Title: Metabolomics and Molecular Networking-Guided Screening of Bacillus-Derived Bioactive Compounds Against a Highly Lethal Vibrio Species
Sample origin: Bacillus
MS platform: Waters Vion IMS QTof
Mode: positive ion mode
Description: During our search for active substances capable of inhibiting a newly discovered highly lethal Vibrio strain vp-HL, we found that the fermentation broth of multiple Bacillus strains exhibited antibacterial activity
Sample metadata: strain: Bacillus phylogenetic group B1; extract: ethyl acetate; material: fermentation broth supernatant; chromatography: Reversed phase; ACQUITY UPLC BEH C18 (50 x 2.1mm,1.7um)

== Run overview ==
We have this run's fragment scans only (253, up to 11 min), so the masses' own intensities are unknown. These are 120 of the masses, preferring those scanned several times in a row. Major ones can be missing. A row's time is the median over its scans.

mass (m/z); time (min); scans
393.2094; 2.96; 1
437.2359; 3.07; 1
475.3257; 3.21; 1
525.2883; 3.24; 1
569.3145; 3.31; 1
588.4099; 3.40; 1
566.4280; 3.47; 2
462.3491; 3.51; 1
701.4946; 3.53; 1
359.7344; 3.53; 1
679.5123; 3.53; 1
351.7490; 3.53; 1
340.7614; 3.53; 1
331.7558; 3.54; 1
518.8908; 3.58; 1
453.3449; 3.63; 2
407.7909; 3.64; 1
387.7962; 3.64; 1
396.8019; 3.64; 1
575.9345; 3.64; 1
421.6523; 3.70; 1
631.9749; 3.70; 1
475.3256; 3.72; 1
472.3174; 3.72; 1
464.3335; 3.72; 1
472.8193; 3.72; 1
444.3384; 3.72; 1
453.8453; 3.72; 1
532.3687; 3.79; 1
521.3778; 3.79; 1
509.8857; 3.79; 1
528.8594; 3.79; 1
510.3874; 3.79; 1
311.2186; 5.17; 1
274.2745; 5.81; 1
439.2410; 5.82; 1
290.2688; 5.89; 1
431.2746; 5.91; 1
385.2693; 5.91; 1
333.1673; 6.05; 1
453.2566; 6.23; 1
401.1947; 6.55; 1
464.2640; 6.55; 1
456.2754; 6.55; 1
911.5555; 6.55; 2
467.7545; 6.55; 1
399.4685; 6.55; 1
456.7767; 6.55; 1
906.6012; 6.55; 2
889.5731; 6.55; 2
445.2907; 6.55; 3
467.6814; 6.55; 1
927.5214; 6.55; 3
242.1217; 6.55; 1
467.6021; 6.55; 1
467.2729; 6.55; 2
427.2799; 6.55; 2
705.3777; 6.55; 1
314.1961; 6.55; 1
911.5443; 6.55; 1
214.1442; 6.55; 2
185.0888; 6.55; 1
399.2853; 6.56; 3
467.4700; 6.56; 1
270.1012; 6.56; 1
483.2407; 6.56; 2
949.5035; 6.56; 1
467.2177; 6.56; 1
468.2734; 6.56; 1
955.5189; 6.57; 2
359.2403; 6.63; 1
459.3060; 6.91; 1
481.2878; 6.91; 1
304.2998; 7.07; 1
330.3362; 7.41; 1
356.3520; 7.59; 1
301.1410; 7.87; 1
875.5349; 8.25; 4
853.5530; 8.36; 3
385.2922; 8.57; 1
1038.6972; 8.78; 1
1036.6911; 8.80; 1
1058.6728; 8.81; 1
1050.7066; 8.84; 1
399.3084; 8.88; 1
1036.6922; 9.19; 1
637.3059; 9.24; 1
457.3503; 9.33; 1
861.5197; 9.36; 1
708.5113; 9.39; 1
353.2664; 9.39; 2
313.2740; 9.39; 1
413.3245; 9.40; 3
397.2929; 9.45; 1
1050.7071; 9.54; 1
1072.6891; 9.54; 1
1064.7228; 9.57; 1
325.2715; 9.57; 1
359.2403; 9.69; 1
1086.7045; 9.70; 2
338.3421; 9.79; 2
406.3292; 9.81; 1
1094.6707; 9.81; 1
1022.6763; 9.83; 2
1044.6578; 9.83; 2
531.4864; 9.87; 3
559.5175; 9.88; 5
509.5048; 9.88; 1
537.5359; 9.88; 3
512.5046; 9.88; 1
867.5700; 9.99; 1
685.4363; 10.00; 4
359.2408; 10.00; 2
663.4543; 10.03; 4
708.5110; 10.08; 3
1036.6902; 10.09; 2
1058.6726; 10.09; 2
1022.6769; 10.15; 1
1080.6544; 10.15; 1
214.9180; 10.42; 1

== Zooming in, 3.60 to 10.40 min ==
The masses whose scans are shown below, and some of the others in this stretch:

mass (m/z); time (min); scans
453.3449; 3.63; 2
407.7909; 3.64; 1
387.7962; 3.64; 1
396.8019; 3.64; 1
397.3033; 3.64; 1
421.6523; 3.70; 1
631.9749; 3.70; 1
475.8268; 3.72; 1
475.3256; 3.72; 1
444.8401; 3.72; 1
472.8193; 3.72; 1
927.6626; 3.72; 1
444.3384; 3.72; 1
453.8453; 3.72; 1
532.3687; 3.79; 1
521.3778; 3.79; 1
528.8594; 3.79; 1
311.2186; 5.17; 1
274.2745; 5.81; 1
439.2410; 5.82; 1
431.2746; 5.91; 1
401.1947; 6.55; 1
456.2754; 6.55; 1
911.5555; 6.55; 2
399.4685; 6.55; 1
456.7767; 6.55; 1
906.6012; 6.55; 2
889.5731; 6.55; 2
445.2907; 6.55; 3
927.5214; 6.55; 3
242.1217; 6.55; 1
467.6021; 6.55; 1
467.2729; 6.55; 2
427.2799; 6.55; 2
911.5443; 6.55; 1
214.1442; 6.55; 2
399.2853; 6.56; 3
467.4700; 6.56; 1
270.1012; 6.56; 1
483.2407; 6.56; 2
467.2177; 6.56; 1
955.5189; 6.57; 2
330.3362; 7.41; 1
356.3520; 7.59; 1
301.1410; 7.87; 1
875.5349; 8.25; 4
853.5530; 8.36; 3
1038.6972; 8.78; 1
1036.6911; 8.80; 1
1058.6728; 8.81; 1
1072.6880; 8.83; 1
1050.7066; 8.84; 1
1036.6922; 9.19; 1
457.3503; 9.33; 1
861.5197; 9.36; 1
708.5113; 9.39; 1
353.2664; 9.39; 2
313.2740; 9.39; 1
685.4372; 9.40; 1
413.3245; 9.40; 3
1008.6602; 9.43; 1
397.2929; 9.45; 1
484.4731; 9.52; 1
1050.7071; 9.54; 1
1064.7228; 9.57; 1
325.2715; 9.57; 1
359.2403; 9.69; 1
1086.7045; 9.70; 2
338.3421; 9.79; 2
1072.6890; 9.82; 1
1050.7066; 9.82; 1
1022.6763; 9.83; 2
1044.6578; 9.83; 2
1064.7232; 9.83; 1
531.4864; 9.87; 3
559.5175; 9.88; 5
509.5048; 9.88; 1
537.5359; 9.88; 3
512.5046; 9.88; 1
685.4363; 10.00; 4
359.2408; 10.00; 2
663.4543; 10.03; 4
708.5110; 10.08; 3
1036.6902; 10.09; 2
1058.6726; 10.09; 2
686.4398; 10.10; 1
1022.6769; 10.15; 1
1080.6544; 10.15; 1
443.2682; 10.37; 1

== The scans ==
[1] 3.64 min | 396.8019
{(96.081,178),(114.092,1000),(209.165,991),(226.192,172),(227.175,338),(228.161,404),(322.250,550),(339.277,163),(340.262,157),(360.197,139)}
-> Low-mass fragments fit 114.092 C6H12NO+, 96.081 C6H10N+. No confident formula. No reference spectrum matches.

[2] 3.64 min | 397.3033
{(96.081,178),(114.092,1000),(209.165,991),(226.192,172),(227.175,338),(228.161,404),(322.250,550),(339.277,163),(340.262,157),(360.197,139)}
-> Low-mass fragments fit 114.092 C6H12NO+, 96.081 C6H10N+. No confident formula. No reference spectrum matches.

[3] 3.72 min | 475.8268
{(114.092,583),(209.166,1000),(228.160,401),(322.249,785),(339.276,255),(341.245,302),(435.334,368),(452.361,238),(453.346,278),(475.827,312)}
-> Low-mass fragments fit 114.092 C6H12NO+. No confident formula. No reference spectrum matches.

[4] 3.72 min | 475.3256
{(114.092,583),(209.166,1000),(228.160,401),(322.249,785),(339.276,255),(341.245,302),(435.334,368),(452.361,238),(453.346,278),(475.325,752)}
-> [M+Na]+ of C24H44N4O4, probably O=C1CCCCCNC(=O)CCCCCNC(=O)CCCCCNC(=O)CCCCCN1. Likely class: Lactams. Another ion of the same compound would help confirm this.
Peak assignments: m/z 475.325 C24H44N4NaO4+ (precursor); m/z 435.334 C24H43N4O3+ loss of HNaO; m/z 228.160 C12H22NO3+; m/z 209.166 C12H21N2O+; m/z 114.092 C6H12NO+

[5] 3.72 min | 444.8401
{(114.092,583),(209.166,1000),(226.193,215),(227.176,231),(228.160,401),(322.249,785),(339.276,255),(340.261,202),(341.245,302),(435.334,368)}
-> Low-mass fragments fit 114.092 C6H12NO+. No confident formula. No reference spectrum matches.

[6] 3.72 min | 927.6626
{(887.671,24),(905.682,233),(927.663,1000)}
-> The ion is C48H88N8NaO8+. Another ion of the same compound would help confirm this.

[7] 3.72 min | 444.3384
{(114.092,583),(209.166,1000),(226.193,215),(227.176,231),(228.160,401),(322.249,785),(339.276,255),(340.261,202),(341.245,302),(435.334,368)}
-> Low-mass fragments fit 114.092 C6H12NO+. No confident formula. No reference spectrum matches.

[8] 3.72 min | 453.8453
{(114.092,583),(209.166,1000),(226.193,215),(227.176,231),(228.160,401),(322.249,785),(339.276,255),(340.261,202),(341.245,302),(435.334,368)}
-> Low-mass fragments fit 114.092 C6H12NO+. No confident formula. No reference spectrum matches.

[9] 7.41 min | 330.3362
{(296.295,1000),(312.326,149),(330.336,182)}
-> The ion is C20H44NO2+.
Peak assignments: m/z 330.336 C20H44NO2+ (precursor); m/z 312.326 C20H42NO+ loss of H2O; m/z 296.295 C19H38NO+

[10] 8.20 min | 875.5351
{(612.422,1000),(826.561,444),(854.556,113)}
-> [M+Na]+ of C44H76N4O12; best candidate, uncertain: Verticilide A1, CCCCCC1OC(=O)C(C)N(C)C(=O)C(CCCCC)OC(=O)C(C)N(C)C(=O)C(CCCCC)OC(=O)C(C)N(C)C(=O)C(CCCCC)OC(=O)C(C)N(C)C1=O. Another ion of the same compound would help confirm this.

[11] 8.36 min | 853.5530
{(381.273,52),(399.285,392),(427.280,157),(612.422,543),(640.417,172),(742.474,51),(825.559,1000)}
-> [M+H]+ of C44H76N4O12; best candidate, uncertain: Verticilide A1, CCCCCC1OC(=O)C(C)N(C)C(=O)C(CCCCC)OC(=O)C(C)N(C)C(=O)C(CCCCC)OC(=O)C(C)N(C)C(=O)C(CCCCC)OC(=O)C(C)N(C)C1=O. This scan alone may not settle the call.
Peak assignments: m/z 825.559 C43H77N4O11+ loss of CO; m/z 742.474 C39H68NO12+; m/z 640.417 C33H58N3O9+; m/z 612.422 C32H58N3O8+; m/z 427.280 C22H39N2O6+; m/z 399.285 C21H39N2O5+; m/z 381.273 C21H37N2O4+
Structure candidates for C44H76N4O12 [M+H]+, most likely first: 0.62 Verticilide A1, CCCCCC1OC(=O)C(C)N(C)C(=O)C(CCCCC)OC(=O)C(C)N(C)C(=O)C(CCCCC)OC(=O)C(C)N(C)C(=O)C(CCCCC)OC(=O)C(C)N(C)C1=O; 0.38 something else

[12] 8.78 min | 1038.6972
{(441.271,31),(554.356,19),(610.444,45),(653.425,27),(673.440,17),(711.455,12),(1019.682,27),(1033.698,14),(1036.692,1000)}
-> Ion C53H94N7O13+, likely [M+H]+ of C53H93N7O13; structure open. Likely class: Peptidomimetics. The selected precursor is its M+2 isotope peak.

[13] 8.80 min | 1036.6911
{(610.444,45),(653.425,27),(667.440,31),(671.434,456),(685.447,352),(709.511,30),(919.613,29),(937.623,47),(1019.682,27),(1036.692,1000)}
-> [M+H]+ of C53H93N7O13; a weak lead is COC(=O)CC1NC(=O)C(C(C)C)NC(=O)C(CC(C)C)NC(=O)C(CC(C)C)NC(=O)C(CCC(=O)O)NC(=O)CC(CCCCCCCCC(C)C)OC(=O)C(CC(C)C)NC(=O)C(CC(C)C)NC1=O or something close to it. Likely class: Peptidomimetics.
Peak assignments: m/z 1036.692 C53H94N7O13+ (precursor); m/z 937.623 C48H85N6O12+ loss of C5H9NO

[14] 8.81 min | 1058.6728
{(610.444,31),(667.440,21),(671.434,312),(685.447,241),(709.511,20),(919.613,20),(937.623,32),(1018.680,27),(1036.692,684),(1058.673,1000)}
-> Appears at about the same time as scan 13, and the two masses fit one molecule, C53H93N7O13, as [M+H]+ there and [M+Na]+ here. So this ion is probably C53H93N7NaO13+.

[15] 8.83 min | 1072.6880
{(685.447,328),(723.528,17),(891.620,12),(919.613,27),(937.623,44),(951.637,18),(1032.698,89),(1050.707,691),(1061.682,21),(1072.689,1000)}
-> The ion is C54H95N7NaO13+. Another ion of the same compound would help confirm this.

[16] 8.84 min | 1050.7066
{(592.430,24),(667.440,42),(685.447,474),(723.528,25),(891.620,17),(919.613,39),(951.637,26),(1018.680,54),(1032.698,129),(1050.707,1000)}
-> [M+H]+ of C54H95N7O13; a weak lead is CCC(C)CCCCCCCCCC1CC(=O)NC(CC(=O)O)C(=O)NC(CC(C)C)C(=O)NC(CC(C)C)C(=O)NC(C(C)C)C(=O)NC(CCC(=O)O)C(=O)NC(CC(C)C)C(=O)NC(CC(C)C)C(=O)O1 or something close to it. Likely class: Peptidomimetics.
Peak assignments: m/z 1050.707 C54H96N7O13+ (precursor); m/z 1032.698 C54H94N7O12+ loss of H2O; m/z 1018.680 C53H92N7O12+ loss of CH4O; m/z 951.637 C49H87N6O12+ loss of C5H9NO

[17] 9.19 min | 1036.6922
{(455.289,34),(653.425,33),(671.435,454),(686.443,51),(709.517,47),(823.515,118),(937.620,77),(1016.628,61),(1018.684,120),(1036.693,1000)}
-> Ion C53H94N7O13+, likely [M+H]+ of C53H93N7O13; structure open. Likely class: Peptidomimetics.
Peak assignments: m/z 1036.693 C53H94N7O13+ (precursor); m/z 1018.684 C53H92N7O12+ loss of H2O; m/z 937.620 C48H85N6O12+ loss of C5H9NO; m/z 823.515 C41H71N6O11+

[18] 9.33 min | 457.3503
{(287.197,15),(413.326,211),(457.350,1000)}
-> The ion is C24H50NaO6+. This scan alone may not settle the call.

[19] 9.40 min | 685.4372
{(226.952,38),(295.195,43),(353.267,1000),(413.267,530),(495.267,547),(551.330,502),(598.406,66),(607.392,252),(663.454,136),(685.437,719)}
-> Ion formula probably C42H63NaO4P+. This scan alone may not settle the call.

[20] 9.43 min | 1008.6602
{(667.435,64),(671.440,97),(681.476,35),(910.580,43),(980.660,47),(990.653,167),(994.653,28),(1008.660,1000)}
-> Ion C51H90N7O13+, likely [M+H]+ of C51H89N7O13; structure open. Likely class: Peptidomimetics.
Peak assignments: m/z 1008.660 C51H90N7O13+ (precursor); m/z 990.653 C51H88N7O12+ loss of H2O; m/z 980.660 C50H90N7O12+ loss of CO; m/z 910.580 C49H78N6O10+•
Structure candidates for C51H89N7O13 [M+H]+, most likely first: 0.27 Surfactin A, CC(C)CCCCCCCC1CC(=O)NC(CCC(=O)O)C(=O)NC(CC(C)C)C(=O)NC(CC(C)C)C(=O)NC(C(C)C)C(=O)NC(CC(=O)O)C(=O)NC(CC(C)C)C(=O)NC(CC(C)C)C(=O)O1; 0.09 CCC(C)CCCCCCC1CC(=O)NC(CCC(=O)O)C(=O)NC(CC(C)C)C(=O)NC(CC(C)C)C(=O)NC(C(C)C)C(=O)NC(CC(=O)O)C(=O)NC(CC(C)C)C(=O)NC(C(C)CC)C(=O)O1; 0.08 CC(C)CCCCCCCCC1CC(=O)NC(CCC(=O)O)C(=O)NC(CC(C)C)C(=O)NC(CC(C)C)C(=O)NC(C(C)C)C(=O)NC(CC(=O)O)C(=O)NC(CC(C)C)C(=O)NC(C(C)C)C(=O)O1; 0.08 CCC(C)CCCCCCCC1CC(=O)NC(CCC(=O)O)C(=O)NC(CC(C)C)C(=O)NC(CC(C)C)C(=O)NC(C(C)C)C(=O)NC(CC(=O)O)C(=O)NC(CC(C)C)C(=O)NC(C(C)C)C(=O)O1; 0.08 CCC(C)C1NC(=O)C(CC(C)C)NC(=O)C(CC(=O)O)NC(=O)C(C(C)C)NC(=O)C(CC(C)C)NC(=O)C(CC(C)C)NC(=O)C(CCC(=O)O)NC(=O)CC(CCCCCCCC(C)C)OC1=O; 0.40 something else

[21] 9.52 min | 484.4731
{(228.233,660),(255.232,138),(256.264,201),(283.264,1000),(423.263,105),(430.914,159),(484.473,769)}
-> Ion formula probably C30H62NO3+.
Peak assignments: m/z 484.473 C30H62NO3+ (precursor); m/z 283.264 C18H35O2+; m/z 256.264 C16H34NO+; m/z 255.232 C16H31O2+; m/z 228.233 C14H30NO+

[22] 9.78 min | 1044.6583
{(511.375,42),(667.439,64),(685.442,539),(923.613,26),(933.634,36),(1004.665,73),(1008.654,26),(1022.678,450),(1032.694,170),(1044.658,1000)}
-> [M+Na]+ of C52H91N7O13; probably Surfactin B, CC(C)CCCCCCCCC1CC(=O)NC(CCC(=O)O)C(=O)NC(CC(C)C)C(=O)NC(CC(C)C)C(=O)NC(C(C)C)C(=O)NC(CC(=O)O)C(=O)NC(CC(C)C)C(=O)NC(CC(C)C)C(=O)O1 or a near isomer.

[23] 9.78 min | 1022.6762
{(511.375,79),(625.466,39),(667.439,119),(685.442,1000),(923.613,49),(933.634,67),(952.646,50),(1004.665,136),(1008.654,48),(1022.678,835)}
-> Comes out with scan 22, and together they fit one molecule, C52H91N7O13, as [M+Na]+ there and [M+H]+ here. [M+H]+ of C52H91N7O13; probably Surfactin B, CC(C)CCCCCCCCC1CC(=O)NC(CCC(=O)O)C(=O)NC(CC(C)C)C(=O)NC(CC(C)C)C(=O)NC(C(C)C)C(=O)NC(CC(=O)O)C(=O)NC(CC(C)C)C(=O)NC(CC(C)C)C(=O)O1 or a near isomer. Likely class: Peptidomimetics.
Peak assignments: m/z 1022.678 C52H92N7O13+ (precursor); m/z 1008.654 C51H90N7O13+ loss of CH2; m/z 1004.665 C52H90N7O12+ loss of H2O; m/z 685.442 C39H61N2O8+
Structure candidates for C52H91N7O13 [M+H]+, most likely first: 0.07 Surfactin B, CC(C)CCCCCCCCC1CC(=O)NC(CCC(=O)O)C(=O)NC(CC(C)C)C(=O)NC(CC(C)C)C(=O)NC(C(C)C)C(=O)NC(CC(=O)O)C(=O)NC(CC(C)C)C(=O)NC(CC(C)C)C(=O)O1; 0.05 Surfactin, CCCCCCCCCCCC1CC(=O)NC(CCC(=O)O)C(=O)NC(CC(C)C)C(=O)NC(CC(C)C)C(=O)NC(C(C)C)C(=O)NC(CC(=O)O)C(=O)NC(CC(C)C)C(=O)NC(CC(C)C)C(=O)O1; 0.88 something else

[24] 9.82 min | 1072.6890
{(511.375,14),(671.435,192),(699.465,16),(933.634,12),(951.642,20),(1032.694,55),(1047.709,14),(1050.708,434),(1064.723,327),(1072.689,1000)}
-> The ion is C54H95N7NaO13+. Another ion of the same compound would help confirm this.

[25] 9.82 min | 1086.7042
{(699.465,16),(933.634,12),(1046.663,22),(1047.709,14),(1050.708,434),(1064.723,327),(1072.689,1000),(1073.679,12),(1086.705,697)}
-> Ion formula probably C55H97N7NaO13+. Another ion of the same compound would help confirm this.
Peak assignments: m/z 1086.705 C55H97N7NaO13+ (precursor); m/z 1072.689 C54H95N7NaO13+ loss of CH2

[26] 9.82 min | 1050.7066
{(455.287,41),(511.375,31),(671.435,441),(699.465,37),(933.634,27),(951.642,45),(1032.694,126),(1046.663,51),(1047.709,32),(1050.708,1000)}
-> [M+H]+ of C54H95N7O13; a weak lead is CCCC1NC(=O)C(CCC(=O)O)NC(=O)CC(CCCCCCCCCCCC(C)C)OC(=O)C(C(C)C)NC(=O)C(CC(C)C)NC(=O)C(CC(=O)O)NC(=O)C(CC(C)C)NC(=O)C(CC(C)C)NC1=O or something close to it. Likely class: Peptidomimetics.
Peak assignments: m/z 1050.708 C54H96N7O13+ (precursor); m/z 1032.694 C54H94N7O12+ loss of H2O; m/z 951.642 C49H87N6O12+ loss of C5H9NO

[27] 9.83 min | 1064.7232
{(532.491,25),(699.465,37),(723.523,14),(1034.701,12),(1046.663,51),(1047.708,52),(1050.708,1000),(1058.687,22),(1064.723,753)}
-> Ion formula probably C55H98N7O13+. Likely class: Peptidomimetics. This scan alone may not settle the call.
Peak assignments: m/z 1064.723 C55H98N7O13+ (precursor); m/z 1050.708 C54H96N7O13+ loss of CH2

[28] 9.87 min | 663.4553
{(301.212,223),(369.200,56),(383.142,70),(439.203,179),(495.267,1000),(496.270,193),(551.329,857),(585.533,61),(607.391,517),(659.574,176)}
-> [M+H]+ of C42H63O4P; best candidate, uncertain: Tris(2,4-di-tert-butylphenyl)phosphate, CC(C)(C)c1ccc(OP(=O)(Oc2ccc(C(C)(C)C)cc2C(C)(C)C)Oc2ccc(C(C)(C)C)cc2C(C)(C)C)c(C(C)(C)C)c1. This scan alone may not settle the call.
Peak assignments: m/z 607.391 C38H56O4P+ loss of C4H8; m/z 551.329 C34H48O4P+; m/z 495.267 C30H40O4P+; m/z 439.203 C26H32O4P+; m/z 383.142 C22H24O4P+
Structure candidates for C42H63O4P [M+H]+, most likely first: 0.53 Tris(2,4-di-tert-butylphenyl)phosphate, CC(C)(C)c1ccc(OP(=O)(Oc2ccc(C(C)(C)C)cc2C(C)(C)C)Oc2ccc(C(C)(C)C)cc2C(C)(C)C)c(C(C)(C)C)c1; 0.47 something else

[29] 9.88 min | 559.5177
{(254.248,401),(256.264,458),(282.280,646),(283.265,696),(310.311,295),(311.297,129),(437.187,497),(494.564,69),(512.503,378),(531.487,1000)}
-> Ion formula probably C34H68N2NaO2+. Another ion of the same compound would help confirm this.
Peak assignments: m/z 531.487 C32H64N2NaO2+ loss of C2H4; m/z 310.311 C20H40NO+; m/z 283.265 C18H35O2+; m/z 282.280 C18H36NO+; m/z 256.264 C16H34NO+; m/z 254.248 C16H32NO+

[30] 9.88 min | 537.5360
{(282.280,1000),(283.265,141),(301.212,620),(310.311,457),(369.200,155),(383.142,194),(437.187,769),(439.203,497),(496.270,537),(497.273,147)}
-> Ion formula probably C34H69N2O2+. Some main peaks are unassigned, so the spectrum may be mixed.

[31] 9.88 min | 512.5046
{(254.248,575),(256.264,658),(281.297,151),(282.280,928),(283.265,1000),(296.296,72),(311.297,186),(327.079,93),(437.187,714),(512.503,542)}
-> Ion formula probably C32H66NO3+.
Peak assignments: m/z 512.503 C32H66NO3+ (precursor); m/z 296.296 C19H38NO+; m/z 283.265 C18H35O2+; m/z 282.280 C18H36NO+; m/z 256.264 C16H34NO+; m/z 254.248 C16H32NO+

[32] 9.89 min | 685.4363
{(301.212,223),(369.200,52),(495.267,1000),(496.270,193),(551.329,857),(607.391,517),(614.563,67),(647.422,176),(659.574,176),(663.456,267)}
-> Comes out with scan 28, and together they fit one molecule, C42H63O4P, as [M+H]+ there and [M+Na]+ here. [M+Na]+ of C42H63O4P; probably Tris(2,4-di-tert-butylphenyl)phosphate, CC(C)(C)c1ccc(OP(=O)(Oc2ccc(C(C)(C)C)cc2C(C)(C)C)Oc2ccc(C(C)(C)C)cc2C(C)(C)C)c(C(C)(C)C)c1 or a near isomer. Likely class: Organic phosphoric acids and derivatives.
Peak assignments: m/z 495.267 C30H40O4P+
Structure candidates for C42H63O4P [M+Na]+, most likely first: 0.37 Tris(2,4-di-tert-butylphenyl)phosphate, CC(C)(C)c1ccc(OP(=O)(Oc2ccc(C(C)(C)C)cc2C(C)(C)C)Oc2ccc(C(C)(C)C)cc2C(C)(C)C)c(C(C)(C)C)c1; 0.63 something else

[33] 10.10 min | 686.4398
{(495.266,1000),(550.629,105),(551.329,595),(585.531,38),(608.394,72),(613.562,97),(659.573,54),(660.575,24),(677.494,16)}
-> [M+Na]+ of C42H63O4P; a weak lead is Tris(2,4-di-tert-butylphenyl)phosphate, CC(C)(C)c1ccc(OP(=O)(Oc2ccc(C(C)(C)C)cc2C(C)(C)C)Oc2ccc(C(C)(C)C)cc2C(C)(C)C)c(C(C)(C)C)c1 or something close to it. The selected precursor is its M+1 isotope peak.

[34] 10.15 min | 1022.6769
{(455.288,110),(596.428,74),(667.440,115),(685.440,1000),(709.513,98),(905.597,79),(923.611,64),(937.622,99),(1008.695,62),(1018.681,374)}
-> [M+H]+ of C52H91N7O13; probably Surfactin B, CC(C)CCCCCCCCC1CC(=O)NC(CCC(=O)O)C(=O)NC(CC(C)C)C(=O)NC(CC(C)C)C(=O)NC(C(C)C)C(=O)NC(CC(=O)O)C(=O)NC(CC(C)C)C(=O)NC(CC(C)C)C(=O)O1 or a near isomer. Likely class: Peptidomimetics.
Peak assignments: m/z 937.622 C48H85N6O12+ loss of C4H7NO

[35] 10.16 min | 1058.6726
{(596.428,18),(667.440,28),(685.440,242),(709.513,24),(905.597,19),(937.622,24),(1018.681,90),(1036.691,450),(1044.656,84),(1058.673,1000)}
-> Ion formula probably C53H93N7NaO13+.

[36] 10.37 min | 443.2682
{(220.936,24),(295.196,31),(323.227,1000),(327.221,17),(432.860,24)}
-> Formula candidates: C20H45O6P2+, score 0.15. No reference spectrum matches.

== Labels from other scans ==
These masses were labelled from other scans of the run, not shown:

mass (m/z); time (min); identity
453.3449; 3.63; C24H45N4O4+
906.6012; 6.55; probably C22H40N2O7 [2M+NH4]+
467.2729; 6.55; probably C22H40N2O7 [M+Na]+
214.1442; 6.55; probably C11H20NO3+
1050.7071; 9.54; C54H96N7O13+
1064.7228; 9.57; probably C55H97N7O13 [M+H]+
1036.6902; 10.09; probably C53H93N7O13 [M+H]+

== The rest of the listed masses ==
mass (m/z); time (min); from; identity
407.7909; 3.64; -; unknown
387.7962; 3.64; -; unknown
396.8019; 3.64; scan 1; unknown
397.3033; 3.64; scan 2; unknown
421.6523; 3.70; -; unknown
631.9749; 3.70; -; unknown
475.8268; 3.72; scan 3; unknown
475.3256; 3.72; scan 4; likely O=C1CCCCCNC(=O)CCCCCNC(=O)CCCCCNC(=O)CCCCCN1, C24H44N4O4 [M+Na]+, usually a lab contaminant
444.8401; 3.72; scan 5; unknown
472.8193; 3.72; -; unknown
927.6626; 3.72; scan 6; probably C48H88N8NaO8+
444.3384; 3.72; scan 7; unknown
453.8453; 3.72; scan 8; unknown
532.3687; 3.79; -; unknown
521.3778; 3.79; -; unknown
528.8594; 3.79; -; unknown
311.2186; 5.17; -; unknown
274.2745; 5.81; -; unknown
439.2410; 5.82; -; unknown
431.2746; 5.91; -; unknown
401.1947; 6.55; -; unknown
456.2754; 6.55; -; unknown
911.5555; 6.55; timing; probably [2M+Na]+ of the molecule that gives 467.2729 (C22H40N2O7)
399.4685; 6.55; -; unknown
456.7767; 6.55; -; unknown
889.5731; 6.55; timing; probably [2M+H]+ of the molecule that gives 467.2729 (C22H40N2O7)
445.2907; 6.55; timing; probably [M+H]+ of the molecule that gives 467.2729 (C22H40N2O7)
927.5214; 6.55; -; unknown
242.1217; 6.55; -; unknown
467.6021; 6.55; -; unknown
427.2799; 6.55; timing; probably [M+H-H2O]+ of the molecule that gives 906.6012 (C22H40N2O7)
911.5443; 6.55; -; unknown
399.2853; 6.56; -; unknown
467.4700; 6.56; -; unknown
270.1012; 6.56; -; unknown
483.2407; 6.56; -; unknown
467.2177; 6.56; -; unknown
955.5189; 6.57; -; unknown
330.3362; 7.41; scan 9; C20H44NO2+
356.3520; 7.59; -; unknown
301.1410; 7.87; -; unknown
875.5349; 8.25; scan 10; tentatively Verticilide A1, C44H76N4O12 [M+Na]+
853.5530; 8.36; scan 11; tentatively Verticilide A1, C44H76N4O12 [M+H]+
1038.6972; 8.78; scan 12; perhaps an isotope peak of C53H94N7O13+
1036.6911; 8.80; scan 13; tentatively COC(=O)CC1NC(=O)C(C(C)C)NC(=O)C(CC(C)C)NC(=O)C(CC(C)C)NC(=O)C(CCC(=O)O)NC(=O)CC(CCCCCCCCC(C)C)OC(=O)C(CC(C)C)NC(=O)C(CC(C)C)NC1=O or an isomer, C53H93N7O13 [M+H]+
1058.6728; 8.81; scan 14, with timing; probably [M+Na]+ of the molecule that gives 1036.6911 (C53H93N7O13)
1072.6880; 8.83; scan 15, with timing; probably [M+Na]+ of the molecule that gives 1050.7066 (C54H95N7O13)
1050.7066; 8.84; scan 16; tentatively CCC(C)CCCCCCCCCC1CC(=O)NC(CC(=O)O)C(=O)NC(CC(C)C)C(=O)NC(CC(C)C)C(=O)NC(C(C)C)C(=O)NC(CCC(=O)O)C(=O)NC(CC(C)C)C(=O)NC(CC(C)C)C(=O)O1 or an isomer, C54H95N7O13 [M+H]+
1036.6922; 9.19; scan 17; probably C53H93N7O13 [M+H]+
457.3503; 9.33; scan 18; probably C24H50NaO6+
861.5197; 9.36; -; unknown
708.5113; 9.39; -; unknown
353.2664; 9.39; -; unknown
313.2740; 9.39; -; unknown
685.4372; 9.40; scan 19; tentatively C42H63NaO4P+
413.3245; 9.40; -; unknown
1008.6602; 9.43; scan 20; probably C51H89N7O13 [M+H]+
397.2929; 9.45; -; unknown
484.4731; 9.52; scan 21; tentatively C30H62NO3+
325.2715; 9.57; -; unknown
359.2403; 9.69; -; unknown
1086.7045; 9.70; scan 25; tentatively C55H97N7NaO13+
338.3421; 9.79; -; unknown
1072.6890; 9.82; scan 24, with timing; probably [M+Na]+ of the molecule that gives 1050.7066 (C54H95N7O13)
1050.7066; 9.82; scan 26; tentatively CCCC1NC(=O)C(CCC(=O)O)NC(=O)CC(CCCCCCCCCCCC(C)C)OC(=O)C(C(C)C)NC(=O)C(CC(C)C)NC(=O)C(CC(=O)O)NC(=O)C(CC(C)C)NC(=O)C(CC(C)C)NC1=O or an isomer, C54H95N7O13 [M+H]+
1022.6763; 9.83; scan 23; likely Surfactin B or an isomer, C52H91N7O13 [M+H]+
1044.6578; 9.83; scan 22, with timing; probably [M+Na]+ of the molecule that gives 1022.6763 (likely Surfactin B or an isomer)
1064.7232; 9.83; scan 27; tentatively C55H98N7O13+
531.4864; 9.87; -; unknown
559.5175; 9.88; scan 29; tentatively C34H68N2NaO2+
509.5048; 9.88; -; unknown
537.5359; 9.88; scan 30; tentatively C34H69N2O2+ (the spectrum may be mixed)
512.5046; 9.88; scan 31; tentatively C32H66NO3+
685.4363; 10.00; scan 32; likely Tris(2,4-di-tert-butylphenyl)phosphate or an isomer, C42H63O4P [M+Na]+, usually a lab contaminant
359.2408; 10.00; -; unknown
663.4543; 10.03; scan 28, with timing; probably [M+H]+ of the molecule that gives 685.4363 (likely Tris(2,4-di-tert-butylphenyl)phosphate or an isomer), usually a lab contaminant
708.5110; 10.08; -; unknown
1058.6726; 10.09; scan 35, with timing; probably [M+Na]+ of the molecule that gives 1036.6902 (C53H93N7O13)
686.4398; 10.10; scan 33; perhaps an isotope peak of C42H63NaO4P+
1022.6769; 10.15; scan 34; likely Surfactin B or an isomer, C52H91N7O13 [M+H]+
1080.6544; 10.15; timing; probably [M+2Na-H]+ of the molecule that gives 1036.6902 (C53H93N7O13)
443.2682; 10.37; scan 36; unknown

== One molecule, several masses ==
- At 6.55 min, 2 masses probably come from one molecule, C22H40N2O7: 906.6012 [2M+NH4]+ and 427.2799 [M+H-H2O]+.
- At 6.55 min, 4 masses probably come from one molecule, C22H40N2O7: 467.2729 [M+Na]+, 445.2907 [M+H]+, 889.5731 [2M+H]+ and 911.5555 [2M+Na]+.
- At 8.80 min, 2 masses probably come from one molecule, tentatively COC(=O)CC1NC(=O)C(C(C)C)NC(=O)C(CC(C)C)NC(=O)C(CC(C)C)NC(=O)C(CCC(=O)O)NC(=O)CC(CCCCCCCCC(C)C)OC(=O)C(CC(C)C)NC(=O)C(CC(C)C)NC1=O or an isomer (C53H93N7O13): 1036.6911 [M+H]+ and 1058.6728 [M+Na]+.
- At 8.84 min, 2 masses probably come from one molecule, tentatively CCC(C)CCCCCCCCCC1CC(=O)NC(CC(=O)O)C(=O)NC(CC(C)C)C(=O)NC(CC(C)C)C(=O)NC(C(C)C)C(=O)NC(CCC(=O)O)C(=O)NC(CC(C)C)C(=O)NC(CC(C)C)C(=O)O1 or an isomer (C54H95N7O13): 1050.7066 [M+H]+ and 1072.6880 [M+Na]+.
- At 9.82 min, 2 masses probably come from one molecule, tentatively CCCC1NC(=O)C(CCC(=O)O)NC(=O)CC(CCCCCCCCCCCC(C)C)OC(=O)C(C(C)C)NC(=O)C(CC(C)C)NC(=O)C(CC(=O)O)NC(=O)C(CC(C)C)NC(=O)C(CC(C)C)NC1=O or an isomer (C54H95N7O13): 1050.7066 [M+H]+ and 1072.6890 [M+Na]+.
- At 9.83 min, 2 masses probably come from one molecule, likely Surfactin B or an isomer (C52H91N7O13): 1022.6763 [M+H]+ and 1044.6578 [M+Na]+.
- At 10.00 min, 2 masses probably come from one molecule, likely Tris(2,4-di-tert-butylphenyl)phosphate or an isomer (C42H63O4P), usually a lab contaminant: 685.4363 [M+Na]+ and 663.4543 [M+H]+.
- At 10.09 min, 3 masses probably come from one molecule, C53H93N7O13: 1036.6902 [M+H]+, 1058.6726 [M+Na]+ and 1080.6544 [M+2Na-H]+.